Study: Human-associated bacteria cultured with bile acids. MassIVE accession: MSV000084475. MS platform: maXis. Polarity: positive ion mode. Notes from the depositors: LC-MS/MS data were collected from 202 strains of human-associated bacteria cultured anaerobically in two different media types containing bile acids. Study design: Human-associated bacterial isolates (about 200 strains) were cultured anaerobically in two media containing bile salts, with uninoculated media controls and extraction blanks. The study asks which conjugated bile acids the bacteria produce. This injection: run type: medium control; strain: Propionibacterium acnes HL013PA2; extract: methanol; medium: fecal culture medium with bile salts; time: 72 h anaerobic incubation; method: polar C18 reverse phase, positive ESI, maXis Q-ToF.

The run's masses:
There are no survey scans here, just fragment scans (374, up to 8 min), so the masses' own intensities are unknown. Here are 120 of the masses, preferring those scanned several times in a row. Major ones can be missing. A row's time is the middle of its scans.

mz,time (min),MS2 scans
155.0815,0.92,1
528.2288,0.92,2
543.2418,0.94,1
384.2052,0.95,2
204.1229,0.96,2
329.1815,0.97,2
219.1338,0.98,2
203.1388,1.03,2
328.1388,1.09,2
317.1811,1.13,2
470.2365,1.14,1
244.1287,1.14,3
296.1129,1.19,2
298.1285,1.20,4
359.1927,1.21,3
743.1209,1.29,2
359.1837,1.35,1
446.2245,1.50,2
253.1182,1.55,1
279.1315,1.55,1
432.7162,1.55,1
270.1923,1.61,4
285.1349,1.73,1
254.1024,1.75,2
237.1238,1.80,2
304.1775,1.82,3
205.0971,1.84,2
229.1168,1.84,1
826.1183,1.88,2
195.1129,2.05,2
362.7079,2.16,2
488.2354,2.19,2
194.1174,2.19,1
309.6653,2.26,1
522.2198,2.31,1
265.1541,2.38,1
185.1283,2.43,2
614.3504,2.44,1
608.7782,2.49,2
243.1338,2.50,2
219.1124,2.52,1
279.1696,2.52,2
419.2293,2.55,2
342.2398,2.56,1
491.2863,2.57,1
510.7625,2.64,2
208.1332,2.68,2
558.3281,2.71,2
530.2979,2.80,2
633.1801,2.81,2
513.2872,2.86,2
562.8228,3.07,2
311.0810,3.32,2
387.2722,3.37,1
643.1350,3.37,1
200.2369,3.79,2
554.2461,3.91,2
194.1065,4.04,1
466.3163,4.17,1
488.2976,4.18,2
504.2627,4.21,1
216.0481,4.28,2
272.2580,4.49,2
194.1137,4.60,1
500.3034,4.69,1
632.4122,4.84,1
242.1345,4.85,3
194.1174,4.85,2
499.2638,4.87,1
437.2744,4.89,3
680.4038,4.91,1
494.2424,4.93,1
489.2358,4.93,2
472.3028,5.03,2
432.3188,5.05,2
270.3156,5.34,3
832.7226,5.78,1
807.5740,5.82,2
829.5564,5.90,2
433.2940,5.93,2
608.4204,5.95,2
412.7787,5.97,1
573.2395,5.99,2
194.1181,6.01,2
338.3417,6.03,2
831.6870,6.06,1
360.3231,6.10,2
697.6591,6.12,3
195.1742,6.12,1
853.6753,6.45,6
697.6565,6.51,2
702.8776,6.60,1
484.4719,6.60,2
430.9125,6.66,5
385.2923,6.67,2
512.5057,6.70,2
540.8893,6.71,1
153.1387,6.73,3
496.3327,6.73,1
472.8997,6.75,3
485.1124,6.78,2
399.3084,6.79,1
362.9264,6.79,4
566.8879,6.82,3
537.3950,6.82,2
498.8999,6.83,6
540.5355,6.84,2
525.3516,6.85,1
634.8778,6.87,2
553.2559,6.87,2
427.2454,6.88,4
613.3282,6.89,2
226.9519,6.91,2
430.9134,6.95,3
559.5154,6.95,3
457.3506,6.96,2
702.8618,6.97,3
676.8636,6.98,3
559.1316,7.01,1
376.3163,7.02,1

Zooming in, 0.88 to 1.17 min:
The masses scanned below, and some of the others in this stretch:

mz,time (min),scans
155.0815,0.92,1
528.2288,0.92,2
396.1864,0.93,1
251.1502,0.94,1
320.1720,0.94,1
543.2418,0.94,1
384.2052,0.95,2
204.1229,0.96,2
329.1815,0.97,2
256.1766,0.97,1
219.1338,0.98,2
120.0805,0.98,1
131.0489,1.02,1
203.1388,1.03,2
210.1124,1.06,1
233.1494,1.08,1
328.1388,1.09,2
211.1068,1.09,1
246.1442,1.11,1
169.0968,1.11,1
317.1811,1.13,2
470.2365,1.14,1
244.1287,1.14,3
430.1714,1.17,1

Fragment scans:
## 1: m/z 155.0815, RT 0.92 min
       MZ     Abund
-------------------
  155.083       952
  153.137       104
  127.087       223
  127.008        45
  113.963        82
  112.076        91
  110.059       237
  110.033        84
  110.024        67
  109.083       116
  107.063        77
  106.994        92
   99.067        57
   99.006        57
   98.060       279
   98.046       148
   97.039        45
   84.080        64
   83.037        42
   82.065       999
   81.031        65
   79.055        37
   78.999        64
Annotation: C7H11N2O2+; most likely C7H10N2O2 as [M+H]+. No structure assigned. Class: Carboxylic acids and derivatives.
Ranked candidates for C7H10N2O2 [M+H]+:
Cyclo-prolylglycine, O=C1NCC(=O)N2CCCC12: 0.17
1,3,6,7,8,8a-hexahydroimidazo[1,2-a]pyridine-2,5-dione, O=C1CN2C(=O)CCCC2N1: 0.07
CC1C(=O)NC2CCC(=O)N21: 0.04
none of these: 0.72
Peak assignments:
m/z 155.083 C7H11N2O2+ precursor
m/z 127.087 C6H11N2O+ (loss of CO)
m/z 112.076 C6H10NO+ (loss of HNCO)
m/z 110.024 C5H4NO2+ (loss of C2H7N)
m/z 98.060 C5H8NO+ (loss of C2H3NO)
m/z 97.039 C4H5N2O+ (loss of C3H6O)
m/z 84.080 C5H10N+ (loss of C2HNO2)
m/z 82.065 C5H8N+ (loss of C2H3NO2)

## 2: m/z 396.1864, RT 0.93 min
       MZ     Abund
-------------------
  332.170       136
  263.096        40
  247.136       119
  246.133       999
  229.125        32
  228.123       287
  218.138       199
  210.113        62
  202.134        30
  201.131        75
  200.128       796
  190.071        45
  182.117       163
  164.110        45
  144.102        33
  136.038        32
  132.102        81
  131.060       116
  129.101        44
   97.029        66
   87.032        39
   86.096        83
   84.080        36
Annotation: C16H30NO10+; most likely C16H29NO10 as [M+H]+. No structure assigned.
Peak assignments:
m/z 332.170 C15H26NO7+ (loss of CH2O2 + H2O)
m/z 246.133 C11H20NO5+ (loss of C5H10O5)
m/z 228.123 C11H18NO4+ (loss of C5H12O6)
m/z 218.138 C10H20NO4+ (loss of C6H10O6)
m/z 210.113 C11H16NO3+
m/z 200.128 C10H18NO3+ (loss of C6H12O7)
m/z 190.071 C7H12NO5+
m/z 182.117 C10H16NO2+
m/z 132.102 C6H14NO2+
m/z 97.029 C5H5O2+
m/z 86.096 C5H12N+

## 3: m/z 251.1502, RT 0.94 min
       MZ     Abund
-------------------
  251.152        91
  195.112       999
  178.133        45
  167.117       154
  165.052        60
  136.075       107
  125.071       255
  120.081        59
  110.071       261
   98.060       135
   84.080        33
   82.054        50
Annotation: C12H19N4O2+; most likely C12H18N4O2 as [M+H]+. No structure assigned. Class: Carboxylic acids and derivatives. A better scan would help confirm this.
Ranked candidates for C12H18N4O2 [M+H]+:
Cyclo(histidyl-leucyl), CC(C)CC1NC(=O)C(Cc2cnc[nH]2)NC1=O: 0.30
none of these: 0.70
Peak assignments:
m/z 251.152 C12H19N4O2+ precursor
m/z 195.112 C10H15N2O2+ (loss of C2H4N2)
m/z 178.133 C10H16N3+ (loss of C2H3NO2)
m/z 167.117 C9H15N2O+ (loss of C3H4N2O)
m/z 136.075 C8H10NO+ (loss of C4H9N3O)
m/z 125.071 C6H9N2O+ (loss of C6H10N2O)
m/z 120.081 C8H10N+ (loss of C4H9N3O2)
m/z 110.071 C5H8N3+ (loss of C7H11NO2)
m/z 98.060 C5H8NO+ (loss of C7H11N3O)

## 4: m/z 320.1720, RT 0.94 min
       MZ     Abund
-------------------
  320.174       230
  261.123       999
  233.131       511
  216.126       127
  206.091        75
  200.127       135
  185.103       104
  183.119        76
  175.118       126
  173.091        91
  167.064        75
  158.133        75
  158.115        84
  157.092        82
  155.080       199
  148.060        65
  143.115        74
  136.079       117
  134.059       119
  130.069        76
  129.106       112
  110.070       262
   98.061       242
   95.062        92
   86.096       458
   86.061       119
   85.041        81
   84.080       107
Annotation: Tentative composition C15H22N5O3+.
Ranked candidates for C15H21N5O3 [M+H]+:
N=C(N)NCCCC1NC(=O)C(Cc2ccc(O)cc2)NC1=O: 0.22
none of these: 0.78
Peak assignments:
m/z 320.174 C15H22N5O3+ precursor
m/z 261.123 C14H17N2O3+ (loss of CH5N3)
m/z 216.126 C13H16N2O+•
m/z 206.091 C10H12N3O2+ (loss of C5H10N2O)
m/z 200.127 C10H18NO3+ (loss of C5H4N4)
m/z 185.103 C7H13N4O2+ (loss of C8H9NO)
m/z 175.118 C6H15N4O2+ (loss of C9H7NO)
m/z 173.091 C7H13N2O3+ (loss of C8H9N3)
m/z 155.080 C5H9N5O+•
m/z 134.059 C6H6N4+•
m/z 86.096 C5H12N+
m/z 86.061 C4H8NO+
m/z 84.080 C5H10N+

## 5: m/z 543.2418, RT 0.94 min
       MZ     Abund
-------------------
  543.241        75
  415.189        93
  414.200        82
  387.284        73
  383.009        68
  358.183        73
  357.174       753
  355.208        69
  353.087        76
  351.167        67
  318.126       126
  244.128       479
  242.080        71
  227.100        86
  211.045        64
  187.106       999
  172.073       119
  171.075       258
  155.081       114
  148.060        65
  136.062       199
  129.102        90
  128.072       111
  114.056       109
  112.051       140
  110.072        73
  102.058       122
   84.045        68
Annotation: C22H35N6O10+; most likely C22H34N6O10 as [M+H]+. No structure assigned. A better scan would help confirm this.
Peak assignments:
m/z 543.241 C22H35N6O10+ precursor
m/z 353.087 C16H17O9+ (loss of C6H18N6O)
m/z 351.167 C16H23N4O5+ (loss of C6H12N2O5)
m/z 318.126 C7H20N5O9+
m/z 244.128 C10H18N3O4+
m/z 187.106 C8H15N2O3+
m/z 171.075 C5H9N5O2+•
m/z 155.081 C7H11N2O2+
m/z 148.060 C5H10NO4+
m/z 136.062 C5H6N5+
m/z 129.102 C6H13N2O+
m/z 112.051 C4H6N3O+
m/z 110.072 C5H8N3+
m/z 84.045 C4H6NO+

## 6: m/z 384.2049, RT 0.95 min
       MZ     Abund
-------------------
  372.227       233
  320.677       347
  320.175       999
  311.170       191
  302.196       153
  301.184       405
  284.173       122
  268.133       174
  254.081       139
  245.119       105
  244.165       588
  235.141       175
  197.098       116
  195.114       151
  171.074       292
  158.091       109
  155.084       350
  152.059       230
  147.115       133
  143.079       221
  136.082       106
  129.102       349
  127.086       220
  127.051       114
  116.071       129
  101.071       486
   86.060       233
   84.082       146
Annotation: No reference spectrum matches. No formula scored well. Small ions: 116.071 C5H10NO2+, 101.071 C4H9N2O+, 86.060 C4H8NO+.

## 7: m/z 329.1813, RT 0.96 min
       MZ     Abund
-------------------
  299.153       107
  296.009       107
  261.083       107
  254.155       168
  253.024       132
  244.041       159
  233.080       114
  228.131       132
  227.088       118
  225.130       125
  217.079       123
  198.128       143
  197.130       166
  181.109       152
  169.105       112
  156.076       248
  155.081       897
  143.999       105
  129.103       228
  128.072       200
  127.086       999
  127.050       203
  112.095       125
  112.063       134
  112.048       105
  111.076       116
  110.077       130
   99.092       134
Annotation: Tentative composition C14H25N4O5+. A better scan would help confirm this.
Peak assignments:
m/z 233.080 C11H11N3O3+•
m/z 181.109 C8H13N4O+ (loss of C6H12O4)
m/z 156.076 C6H10N3O2+ (loss of C8H15NO3)
m/z 155.081 C7H11N2O2+ (loss of C7H14N2O3)
m/z 129.103 C6H13N2O+
m/z 127.086 C6H11N2O+
m/z 127.050 C5H7N2O2+
m/z 99.092 C5H11N2+

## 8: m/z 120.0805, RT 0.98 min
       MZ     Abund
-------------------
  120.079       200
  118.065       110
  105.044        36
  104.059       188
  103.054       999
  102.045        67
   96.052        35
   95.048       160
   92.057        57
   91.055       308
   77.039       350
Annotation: Composition C8H10N+; not identified further. A better scan would help confirm this.
Peak assignments:
m/z 120.079 C8H10N+ precursor
m/z 103.054 C8H7+ (loss of NH3)
m/z 77.039 C6H5+ (loss of C2H5N)

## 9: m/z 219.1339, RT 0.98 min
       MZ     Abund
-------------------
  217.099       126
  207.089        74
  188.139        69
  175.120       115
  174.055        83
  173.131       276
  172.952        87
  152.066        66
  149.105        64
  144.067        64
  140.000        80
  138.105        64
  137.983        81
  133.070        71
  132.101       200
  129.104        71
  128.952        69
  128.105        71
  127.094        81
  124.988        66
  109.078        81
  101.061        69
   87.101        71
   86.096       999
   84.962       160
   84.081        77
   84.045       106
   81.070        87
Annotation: C9H19N2O4+; most likely C9H18N2O4 as [M+H]+. No structure assigned. Class: Carboxylic acids and derivatives.
Ranked candidates for C9H18N2O4 [M+H]+:
Serylleucine, CC(C)CC(NC(=O)C(N)CO)C(=O)O: 0.07
CC(C)CC(NC(=O)C(O)CN)C(=O)O: 0.04
none of these: 0.89
Peak assignments:
m/z 132.101 C6H14NO2+ (loss of C3H5NO2)
m/z 86.096 C5H12N+ (loss of C4H7NO4)
m/z 84.081 C5H10N+ (loss of C4H9NO4)
m/z 81.070 C6H9+ (loss of C3H10N2O4)

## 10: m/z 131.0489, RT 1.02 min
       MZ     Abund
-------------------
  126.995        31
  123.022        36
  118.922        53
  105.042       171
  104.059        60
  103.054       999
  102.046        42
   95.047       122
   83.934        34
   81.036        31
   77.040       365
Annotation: Composition C9H7O+; not identified further. A better scan would help confirm this.
Peak assignments:
m/z 103.054 C8H7+ (loss of CO)

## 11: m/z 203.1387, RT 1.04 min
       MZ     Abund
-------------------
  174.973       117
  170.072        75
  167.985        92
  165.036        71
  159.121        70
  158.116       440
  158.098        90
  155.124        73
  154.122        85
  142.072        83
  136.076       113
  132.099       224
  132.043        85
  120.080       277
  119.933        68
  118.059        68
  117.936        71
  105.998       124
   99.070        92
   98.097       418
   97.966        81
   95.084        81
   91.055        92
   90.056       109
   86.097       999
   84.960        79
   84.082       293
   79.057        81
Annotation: Tentative composition C9H19N2O3+. Class: Carboxylic acids and derivatives.
Ranked candidates for C9H18N2O3 [M+H]+:
Ala-Ile, CCC(C)C(NC(=O)C(C)N)C(=O)O: 0.07
Ala-Leu, CC(C)CC(NC(=O)C(C)N)C(=O)O: 0.04
none of these: 0.89
Peak assignments:
m/z 136.076 C8H10NO+
m/z 120.080 C8H10N+
m/z 98.097 C6H12N+ (loss of C3H7NO3)
m/z 86.097 C5H12N+ (loss of C4H7NO3)

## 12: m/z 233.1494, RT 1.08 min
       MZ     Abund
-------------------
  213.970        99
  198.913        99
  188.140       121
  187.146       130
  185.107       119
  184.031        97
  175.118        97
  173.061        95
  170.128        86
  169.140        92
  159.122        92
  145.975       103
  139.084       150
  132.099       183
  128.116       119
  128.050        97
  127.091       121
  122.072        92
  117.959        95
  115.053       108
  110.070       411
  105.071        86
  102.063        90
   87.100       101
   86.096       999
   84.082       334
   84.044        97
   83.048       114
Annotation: Tentative composition C10H21N2O4+.

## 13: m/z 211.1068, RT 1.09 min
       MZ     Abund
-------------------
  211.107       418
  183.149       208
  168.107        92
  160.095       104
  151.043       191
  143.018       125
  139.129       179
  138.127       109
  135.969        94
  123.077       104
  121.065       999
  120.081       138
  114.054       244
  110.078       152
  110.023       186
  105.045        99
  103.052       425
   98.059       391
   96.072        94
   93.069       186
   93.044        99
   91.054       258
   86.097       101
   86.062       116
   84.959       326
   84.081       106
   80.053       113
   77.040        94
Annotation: C10H15N2O3+; most likely C10H14N2O3 as [M+H]+. No structure assigned. A better scan would help confirm this.
Peak assignments:
m/z 211.107 C10H15N2O3+ precursor
m/z 123.077 C3H11N2O3+ (loss of C7H4)
m/z 121.065 C8H9O+ (loss of C2H6N2O2)
m/z 120.081 C8H10N+ (loss of C2H5NO3)
m/z 114.054 C5H8NO2+ (loss of C5H7NO)
m/z 110.023 C5H4NO2+ (loss of C5H11NO)
m/z 105.045 C6H5N2+ (loss of C4H10O3)
m/z 98.059 C5H8NO+ (loss of C5H7NO2)
m/z 93.069 C7H9+ (loss of C3H6N2O3)
m/z 93.044 C5H5N2+ (loss of C5H10O3)
m/z 91.054 C7H7+ (loss of C3H8N2O3)
m/z 86.097 C5H12N+ (loss of C5H3NO3)
m/z 84.081 C5H10N+ (loss of C5H5NO3)

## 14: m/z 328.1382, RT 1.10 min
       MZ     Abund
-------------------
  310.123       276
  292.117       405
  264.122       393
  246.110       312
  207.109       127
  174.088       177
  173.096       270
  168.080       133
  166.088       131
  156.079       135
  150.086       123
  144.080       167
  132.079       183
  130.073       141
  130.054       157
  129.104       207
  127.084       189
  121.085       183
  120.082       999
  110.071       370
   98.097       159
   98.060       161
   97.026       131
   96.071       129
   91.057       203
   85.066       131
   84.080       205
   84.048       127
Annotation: Tentative composition C15H22NO7+.

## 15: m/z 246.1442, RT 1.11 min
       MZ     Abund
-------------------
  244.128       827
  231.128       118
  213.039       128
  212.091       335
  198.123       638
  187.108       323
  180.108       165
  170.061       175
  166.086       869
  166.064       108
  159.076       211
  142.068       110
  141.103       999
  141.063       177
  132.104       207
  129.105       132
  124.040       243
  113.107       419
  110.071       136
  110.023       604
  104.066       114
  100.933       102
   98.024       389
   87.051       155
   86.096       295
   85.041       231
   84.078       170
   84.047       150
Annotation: Composition C10H20N3O4+; not identified further. A better scan would help confirm this.

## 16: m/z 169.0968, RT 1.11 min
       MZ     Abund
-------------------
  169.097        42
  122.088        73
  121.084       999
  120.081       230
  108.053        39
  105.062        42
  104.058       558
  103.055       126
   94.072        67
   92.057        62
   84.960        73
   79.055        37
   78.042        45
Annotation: Tentative composition C8H13N2O2+. Some main peaks are unassigned, so the spectrum may be mixed.

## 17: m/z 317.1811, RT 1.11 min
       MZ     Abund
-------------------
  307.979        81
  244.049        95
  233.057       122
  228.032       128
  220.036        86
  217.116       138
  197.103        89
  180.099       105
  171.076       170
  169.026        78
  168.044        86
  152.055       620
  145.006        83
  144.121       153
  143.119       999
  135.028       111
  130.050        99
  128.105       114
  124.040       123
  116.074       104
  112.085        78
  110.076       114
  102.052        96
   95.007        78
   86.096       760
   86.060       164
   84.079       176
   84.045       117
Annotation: C13H25N4O5+; most likely C13H24N4O5 as [M+H]+. No structure assigned. A better scan would help confirm this.
Ranked candidates for C13H24N4O5 [M+H]+:
Gly-Leu-Gln, CC(C)CC(NC(=O)CN)C(=O)NC(CCC(N)=O)C(=O)O: 0.12
Gly-Ile-Gln, CCC(C)C(NC(=O)CN)C(=O)NC(CCC(N)=O)C(=O)O: 0.09
none of these: 0.79
Peak assignments:
m/z 197.103 C8H13N4O2+ (loss of C5H12O3)
m/z 171.076 C7H11N2O3+ (loss of C6H14N2O2)
m/z 168.044 C11H6NO+
m/z 152.055 C4H10NO5+ (loss of C9H15N3)
m/z 143.119 C7H15N2O+ (loss of C6H10N2O4)
m/z 135.028 C4H7O5+ (loss of C9H18N4)
m/z 130.050 C5H8NO3+ (loss of C8H17N3O2)
m/z 86.096 C5H12N+
m/z 86.060 C4H8NO+

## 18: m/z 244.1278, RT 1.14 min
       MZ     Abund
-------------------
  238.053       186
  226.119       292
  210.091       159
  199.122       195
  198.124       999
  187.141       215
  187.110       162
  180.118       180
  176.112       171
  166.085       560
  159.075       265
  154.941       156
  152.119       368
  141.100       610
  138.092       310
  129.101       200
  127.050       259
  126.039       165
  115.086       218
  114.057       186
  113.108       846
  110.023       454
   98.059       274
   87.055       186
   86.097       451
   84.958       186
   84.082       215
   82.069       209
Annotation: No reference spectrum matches. No formula scored well. Mass differences fit C5H7NO3 to 115.086. Small ions: 127.050 C5H7N2O2+, 115.086 C5H11N2O+, 113.108 C6H13N2+, 110.023 C5H4NO2+, 87.055 C3H7N2O+, 86.097 C5H12N+. Possible markers: 86.097 (leucine or isoleucine immonium).

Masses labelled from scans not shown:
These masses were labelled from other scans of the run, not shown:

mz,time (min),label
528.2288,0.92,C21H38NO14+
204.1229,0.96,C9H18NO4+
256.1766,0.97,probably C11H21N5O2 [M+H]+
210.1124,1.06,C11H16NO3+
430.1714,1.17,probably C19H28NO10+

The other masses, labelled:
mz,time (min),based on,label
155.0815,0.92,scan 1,probably C7H10N2O2 [M+H]+
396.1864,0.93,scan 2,probably C16H29NO10 [M+H]+
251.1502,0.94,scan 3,probably C12H18N4O2 [M+H]+
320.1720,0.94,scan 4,tentatively C15H22N5O3+
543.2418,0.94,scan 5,probably C22H34N6O10 [M+H]+
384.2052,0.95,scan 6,no label
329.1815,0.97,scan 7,tentatively C14H25N4O5+
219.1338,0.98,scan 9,probably C9H18N2O4 [M+H]+
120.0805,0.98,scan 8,probably C8H10N+
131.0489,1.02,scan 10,probably C9H7O+
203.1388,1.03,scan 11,tentatively C9H19N2O3+
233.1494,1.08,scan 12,tentatively C10H21N2O4+
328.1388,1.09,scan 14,tentatively C15H22NO7+
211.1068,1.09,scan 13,probably C10H14N2O3 [M+H]+
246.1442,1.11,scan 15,probably C10H20N3O4+
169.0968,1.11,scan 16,tentatively C8H13N2O2+ (the spectrum may be mixed)
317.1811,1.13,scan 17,probably C13H24N4O5 [M+H]+
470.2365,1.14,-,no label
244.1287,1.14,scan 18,no label